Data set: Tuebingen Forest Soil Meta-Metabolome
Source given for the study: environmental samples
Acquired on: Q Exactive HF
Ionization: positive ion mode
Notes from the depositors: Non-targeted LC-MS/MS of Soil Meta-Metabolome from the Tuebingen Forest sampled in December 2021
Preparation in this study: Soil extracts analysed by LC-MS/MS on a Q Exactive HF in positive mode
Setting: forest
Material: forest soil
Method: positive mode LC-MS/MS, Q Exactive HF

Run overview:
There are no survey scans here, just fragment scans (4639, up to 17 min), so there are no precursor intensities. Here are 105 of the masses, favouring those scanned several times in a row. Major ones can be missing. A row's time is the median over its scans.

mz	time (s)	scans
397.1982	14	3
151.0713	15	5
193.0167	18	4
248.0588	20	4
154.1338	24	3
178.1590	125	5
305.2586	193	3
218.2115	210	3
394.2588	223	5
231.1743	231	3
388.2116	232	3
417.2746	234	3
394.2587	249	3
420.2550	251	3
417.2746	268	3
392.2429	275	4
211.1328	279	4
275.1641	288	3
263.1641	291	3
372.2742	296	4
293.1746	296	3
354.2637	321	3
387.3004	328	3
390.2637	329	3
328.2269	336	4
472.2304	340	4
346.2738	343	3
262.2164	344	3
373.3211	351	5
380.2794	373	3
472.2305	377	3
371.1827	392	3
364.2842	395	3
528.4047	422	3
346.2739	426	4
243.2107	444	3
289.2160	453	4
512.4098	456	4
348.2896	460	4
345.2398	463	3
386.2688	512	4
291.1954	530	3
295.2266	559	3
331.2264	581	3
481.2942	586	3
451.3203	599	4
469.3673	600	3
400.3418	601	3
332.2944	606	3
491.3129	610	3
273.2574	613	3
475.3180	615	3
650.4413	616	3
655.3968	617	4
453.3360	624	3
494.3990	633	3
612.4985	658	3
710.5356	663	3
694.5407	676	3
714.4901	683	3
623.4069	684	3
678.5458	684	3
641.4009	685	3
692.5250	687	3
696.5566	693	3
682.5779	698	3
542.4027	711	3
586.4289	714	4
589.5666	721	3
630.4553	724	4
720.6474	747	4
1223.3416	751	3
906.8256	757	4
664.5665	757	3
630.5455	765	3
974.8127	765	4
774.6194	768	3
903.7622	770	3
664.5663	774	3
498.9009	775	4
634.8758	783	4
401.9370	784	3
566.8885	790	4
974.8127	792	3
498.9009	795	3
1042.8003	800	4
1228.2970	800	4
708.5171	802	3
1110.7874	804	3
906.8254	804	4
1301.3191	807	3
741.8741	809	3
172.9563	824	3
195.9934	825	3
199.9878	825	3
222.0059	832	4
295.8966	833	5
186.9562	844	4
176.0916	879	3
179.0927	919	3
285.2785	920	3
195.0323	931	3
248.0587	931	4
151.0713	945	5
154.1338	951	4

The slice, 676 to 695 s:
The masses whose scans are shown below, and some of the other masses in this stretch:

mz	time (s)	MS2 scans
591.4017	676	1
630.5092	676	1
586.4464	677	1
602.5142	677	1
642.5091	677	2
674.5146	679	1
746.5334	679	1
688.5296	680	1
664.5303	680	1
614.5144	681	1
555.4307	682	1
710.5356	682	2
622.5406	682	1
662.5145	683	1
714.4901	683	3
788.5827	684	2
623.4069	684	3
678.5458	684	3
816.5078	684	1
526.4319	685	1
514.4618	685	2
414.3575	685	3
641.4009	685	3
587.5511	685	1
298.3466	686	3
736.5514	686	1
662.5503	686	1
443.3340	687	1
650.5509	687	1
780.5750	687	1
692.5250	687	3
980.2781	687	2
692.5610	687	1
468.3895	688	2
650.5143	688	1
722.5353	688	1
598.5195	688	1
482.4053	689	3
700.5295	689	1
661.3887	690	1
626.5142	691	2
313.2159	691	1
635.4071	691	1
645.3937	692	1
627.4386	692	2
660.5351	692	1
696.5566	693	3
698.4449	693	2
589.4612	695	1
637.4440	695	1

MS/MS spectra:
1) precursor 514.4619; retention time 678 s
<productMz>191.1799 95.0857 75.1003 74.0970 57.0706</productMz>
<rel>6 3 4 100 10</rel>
Formula candidates: C34H60NO2+ 0.88. The first would be C34H59NO2 as [M+H]+. Assuming C34H60NO2+: fragment formulas: 191.1799 C14H23+, 74.0970 C4H12N+, 57.0706 C4H9+.

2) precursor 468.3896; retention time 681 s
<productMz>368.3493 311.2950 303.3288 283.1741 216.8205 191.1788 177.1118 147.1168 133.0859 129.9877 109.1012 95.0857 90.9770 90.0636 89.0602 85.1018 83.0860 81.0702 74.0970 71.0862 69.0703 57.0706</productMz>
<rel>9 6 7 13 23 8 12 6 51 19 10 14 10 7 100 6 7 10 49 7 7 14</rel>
Tentative composition C24H54NO7+. The call may need more than this one scan. Confidence 0.81.
Peak assignments: 191.1788 = C14H23+; 109.1012 = C8H13+; 95.0857 = C7H11+; 85.1018 = C6H13+; 83.0860 = C6H11+; 81.0702 = C6H9+; 71.0862 = C5H11+; 69.0703 = C5H9+; 57.0706 = C4H9+

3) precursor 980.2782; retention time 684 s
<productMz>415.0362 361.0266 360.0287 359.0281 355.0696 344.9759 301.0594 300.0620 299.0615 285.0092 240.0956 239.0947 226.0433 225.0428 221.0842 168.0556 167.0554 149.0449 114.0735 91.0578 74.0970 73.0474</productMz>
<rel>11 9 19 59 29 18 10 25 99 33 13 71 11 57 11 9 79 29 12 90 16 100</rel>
Likely siloxane background ion. Confidence 0.95.

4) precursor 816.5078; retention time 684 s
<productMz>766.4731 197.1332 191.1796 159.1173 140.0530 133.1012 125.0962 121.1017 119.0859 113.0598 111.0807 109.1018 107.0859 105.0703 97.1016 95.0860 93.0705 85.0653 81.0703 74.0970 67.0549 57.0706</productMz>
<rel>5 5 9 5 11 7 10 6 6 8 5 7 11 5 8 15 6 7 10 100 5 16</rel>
Fragments with one fitting formula: 125.0962 C8H13O+, 119.0859 C9H11+, 113.0598 C6H9O2+, 109.1018 C8H13+, 107.0859 C8H11+, 105.0703 C8H9+, 97.1016 C7H13+, 95.0860 C7H11+, 85.0653 C5H9O+, 81.0703 C6H9+.

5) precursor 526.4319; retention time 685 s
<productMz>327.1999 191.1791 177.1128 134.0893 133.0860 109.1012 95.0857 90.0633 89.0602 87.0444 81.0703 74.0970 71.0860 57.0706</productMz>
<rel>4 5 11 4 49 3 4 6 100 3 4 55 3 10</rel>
Tentative composition C27H60NO8+. Confidence 0.62.
Peak assignments: 191.1791 = C14H23+; 95.0857 = C7H11+; 81.0703 = C6H9+; 57.0706 = C4H9+

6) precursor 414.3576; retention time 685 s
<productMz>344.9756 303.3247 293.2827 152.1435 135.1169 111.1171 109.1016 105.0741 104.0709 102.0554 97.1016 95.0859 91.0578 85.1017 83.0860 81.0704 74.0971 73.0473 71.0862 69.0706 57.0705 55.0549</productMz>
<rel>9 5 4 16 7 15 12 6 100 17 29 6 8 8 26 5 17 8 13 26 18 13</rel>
Composition C24H48NO4+; not identified further. Confidence 0.99. Class: Carboxylic acids and derivatives.
Peak assignments: 152.1435 = C10H18N+; 111.1171 = C8H15+; 109.1016 = C8H13+; 104.0709 = C4H10NO2+; 102.0554 = C4H8NO2+; 97.1016 = C7H13+; 95.0859 = C7H11+; 85.1017 = C6H13+; 83.0860 = C6H11+; 81.0704 = C6H9+; 74.0971 = C4H12N+; 71.0862 = C5H11+; 69.0706 = C5H9+; 57.0705 = C4H9+; 55.0549 = C4H7+

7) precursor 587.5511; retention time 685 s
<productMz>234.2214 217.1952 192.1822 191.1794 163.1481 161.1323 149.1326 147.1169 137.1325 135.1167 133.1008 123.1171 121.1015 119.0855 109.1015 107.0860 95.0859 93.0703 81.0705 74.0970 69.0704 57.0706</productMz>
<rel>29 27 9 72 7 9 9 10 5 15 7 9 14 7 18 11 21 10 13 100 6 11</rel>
Formula candidates: C38H71N2O2+ 0.56. Assuming C38H71N2O2+: assigned ions: 234.2214 C16H28N+, 217.1952 C16H25+, 191.1794 C14H23+, 163.1481 C12H19+, 161.1323 C12H17+, 149.1326 C11H17+, 137.1325 C10H17+, 119.0855 C9H11+, 109.1015 C8H13+, 107.0860 C8H11+, 95.0859 C7H11+, 93.0703 C7H9+, 81.0705 C6H9+, 74.0970 C4H12N+, 69.0704 C5H9+, 57.0706 C4H9+.

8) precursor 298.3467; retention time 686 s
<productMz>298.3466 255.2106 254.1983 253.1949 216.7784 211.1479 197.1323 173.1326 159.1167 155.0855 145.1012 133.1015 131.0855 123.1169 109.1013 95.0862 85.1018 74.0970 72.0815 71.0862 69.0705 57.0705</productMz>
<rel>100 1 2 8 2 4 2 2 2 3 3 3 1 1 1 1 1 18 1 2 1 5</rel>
Composition C20H44N+; not identified further.

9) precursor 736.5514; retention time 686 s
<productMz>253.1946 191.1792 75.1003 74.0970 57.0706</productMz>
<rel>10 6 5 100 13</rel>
Fragments with one fitting formula: 74.0970 C4H12N+. Formula candidates: C46H74NO6+ 0.29.

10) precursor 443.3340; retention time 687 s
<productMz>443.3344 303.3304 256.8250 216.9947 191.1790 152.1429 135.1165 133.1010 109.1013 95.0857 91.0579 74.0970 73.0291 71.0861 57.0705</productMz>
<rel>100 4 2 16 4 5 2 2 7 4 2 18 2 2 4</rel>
Composition C23H48NaO6+; not identified further. Another ion of the same compound would help confirm this.

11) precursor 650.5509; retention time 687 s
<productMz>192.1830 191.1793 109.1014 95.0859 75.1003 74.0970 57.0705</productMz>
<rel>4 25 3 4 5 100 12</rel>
Formula candidates: C43H72NO3+ 0.63. Assuming C43H72NO3+: fragments: 191.1793 C14H23+, 95.0859 C7H11+, 74.0970 C4H12N+, 57.0705 C4H9+.

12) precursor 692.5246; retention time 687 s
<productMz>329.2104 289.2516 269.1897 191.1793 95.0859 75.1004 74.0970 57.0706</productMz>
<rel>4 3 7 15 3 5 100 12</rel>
Tentative composition C44H70NO5+. Confidence 0.67.
Peak assignments: 269.1897 = C19H25O+; 191.1793 = C14H23+; 57.0706 = C4H9+

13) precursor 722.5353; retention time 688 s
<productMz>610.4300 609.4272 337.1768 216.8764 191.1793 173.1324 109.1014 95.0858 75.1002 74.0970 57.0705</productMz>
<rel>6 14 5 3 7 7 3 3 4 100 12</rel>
Fragments with one fitting formula: 74.0970 C4H12N+.

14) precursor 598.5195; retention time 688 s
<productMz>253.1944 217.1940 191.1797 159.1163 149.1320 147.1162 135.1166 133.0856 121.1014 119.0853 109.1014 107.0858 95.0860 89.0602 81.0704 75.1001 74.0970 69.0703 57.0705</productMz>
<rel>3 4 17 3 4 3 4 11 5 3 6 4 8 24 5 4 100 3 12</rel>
Fragments with one fitting formula: 109.1014 C8H13+, 95.0860 C7H11+, 89.0602 C4H9O2+, 74.0970 C4H12N+. Possible markers: 89.0602 (polyethylene glycol unit).

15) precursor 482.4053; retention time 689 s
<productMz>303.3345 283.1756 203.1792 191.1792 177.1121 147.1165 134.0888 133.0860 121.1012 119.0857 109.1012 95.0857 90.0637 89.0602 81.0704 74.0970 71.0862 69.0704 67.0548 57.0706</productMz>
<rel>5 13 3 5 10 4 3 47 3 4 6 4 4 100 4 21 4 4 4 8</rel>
Composition C25H56NO7+; not identified further. Confidence 0.95. Class: Organooxygen compounds.
Peak assignments: 283.1756 = C12H27O7+; 191.1792 = C14H23+; 109.1012 = C8H13+; 71.0862 = C5H11+; 57.0706 = C4H9+

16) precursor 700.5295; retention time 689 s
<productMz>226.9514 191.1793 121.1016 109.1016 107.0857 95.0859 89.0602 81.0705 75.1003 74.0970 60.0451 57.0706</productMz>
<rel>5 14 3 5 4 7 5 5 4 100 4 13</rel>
Formula candidates: C46H70NO4+ 0.54. Assuming C46H70NO4+: peaks explained: 191.1793 C14H23+, 109.1016 C8H13+, 95.0859 C7H11+, 81.0705 C6H9+, 74.0970 C4H12N+, 60.0451 C2H6NO+, 57.0706 C4H9+.

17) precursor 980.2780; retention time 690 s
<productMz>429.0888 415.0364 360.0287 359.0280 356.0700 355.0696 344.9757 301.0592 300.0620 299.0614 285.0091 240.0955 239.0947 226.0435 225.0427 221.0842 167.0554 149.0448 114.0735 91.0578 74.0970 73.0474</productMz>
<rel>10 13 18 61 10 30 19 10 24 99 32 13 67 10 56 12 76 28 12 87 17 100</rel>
Likely siloxane background ion. Confidence 0.95.

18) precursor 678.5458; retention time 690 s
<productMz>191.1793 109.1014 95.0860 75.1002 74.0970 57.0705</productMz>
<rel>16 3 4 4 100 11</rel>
Formula candidates: C44H72NO4+ 0.68. Assuming C44H72NO4+: assigned product ions: 191.1793 C14H23+, 95.0860 C7H11+, 74.0970 C4H12N+, 57.0705 C4H9+.

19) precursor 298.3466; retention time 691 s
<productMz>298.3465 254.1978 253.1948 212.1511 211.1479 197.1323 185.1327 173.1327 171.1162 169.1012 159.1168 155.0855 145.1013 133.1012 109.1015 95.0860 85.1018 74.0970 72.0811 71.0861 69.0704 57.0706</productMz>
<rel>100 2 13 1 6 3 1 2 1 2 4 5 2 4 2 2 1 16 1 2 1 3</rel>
Composition C20H44N+; not identified further.

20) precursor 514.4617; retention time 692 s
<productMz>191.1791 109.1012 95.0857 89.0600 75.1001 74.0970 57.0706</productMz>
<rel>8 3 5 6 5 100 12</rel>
Formula candidates: C34H60NO2+ 0.81. The first would be C34H59NO2 as [M+H]+. Assuming C34H60NO2+: fragments: 191.1791 C14H23+, 95.0857 C7H11+, 74.0970 C4H12N+, 57.0706 C4H9+.

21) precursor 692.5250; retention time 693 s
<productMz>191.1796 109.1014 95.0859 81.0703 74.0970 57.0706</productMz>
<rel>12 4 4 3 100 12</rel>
Tentative composition C44H70NO5+. Confidence 0.67.
Peak assignments: 191.1796 = C14H23+; 95.0859 = C7H11+; 57.0706 = C4H9+

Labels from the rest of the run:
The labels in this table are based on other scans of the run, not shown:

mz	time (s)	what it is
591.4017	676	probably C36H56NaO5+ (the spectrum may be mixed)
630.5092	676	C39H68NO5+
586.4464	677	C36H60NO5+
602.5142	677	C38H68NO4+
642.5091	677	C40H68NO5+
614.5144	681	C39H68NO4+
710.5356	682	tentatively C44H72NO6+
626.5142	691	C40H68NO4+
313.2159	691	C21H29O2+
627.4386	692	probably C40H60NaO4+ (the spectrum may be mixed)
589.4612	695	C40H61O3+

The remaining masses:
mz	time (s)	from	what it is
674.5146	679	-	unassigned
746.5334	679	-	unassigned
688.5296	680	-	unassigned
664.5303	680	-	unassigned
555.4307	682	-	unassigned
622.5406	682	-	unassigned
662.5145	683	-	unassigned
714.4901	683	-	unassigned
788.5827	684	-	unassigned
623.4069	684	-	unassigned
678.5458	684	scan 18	unassigned
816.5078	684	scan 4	unassigned
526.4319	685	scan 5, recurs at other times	tentatively C27H60NO8+ (perhaps background, or a peak's tail)
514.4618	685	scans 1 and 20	unassigned
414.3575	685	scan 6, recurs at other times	C24H48NO4+ (perhaps background, or a peak's tail)
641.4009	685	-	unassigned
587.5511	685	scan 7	unassigned
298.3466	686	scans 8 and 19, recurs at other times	probably C20H44N+ (perhaps background, or a peak's tail)
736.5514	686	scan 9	unassigned
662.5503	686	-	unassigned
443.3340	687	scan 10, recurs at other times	probably C23H48NaO6+ (perhaps background, or a peak's tail)
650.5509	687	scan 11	unassigned
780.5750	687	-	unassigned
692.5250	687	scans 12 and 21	tentatively C44H70NO5+
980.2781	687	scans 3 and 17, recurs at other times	probably a siloxane background ion (perhaps background, or a peak's tail)
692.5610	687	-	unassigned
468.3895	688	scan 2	tentatively C24H54NO7+
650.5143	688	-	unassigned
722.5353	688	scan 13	unassigned
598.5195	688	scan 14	unassigned
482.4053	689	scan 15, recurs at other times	C25H56NO7+ (perhaps background, or a peak's tail)
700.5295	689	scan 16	unassigned
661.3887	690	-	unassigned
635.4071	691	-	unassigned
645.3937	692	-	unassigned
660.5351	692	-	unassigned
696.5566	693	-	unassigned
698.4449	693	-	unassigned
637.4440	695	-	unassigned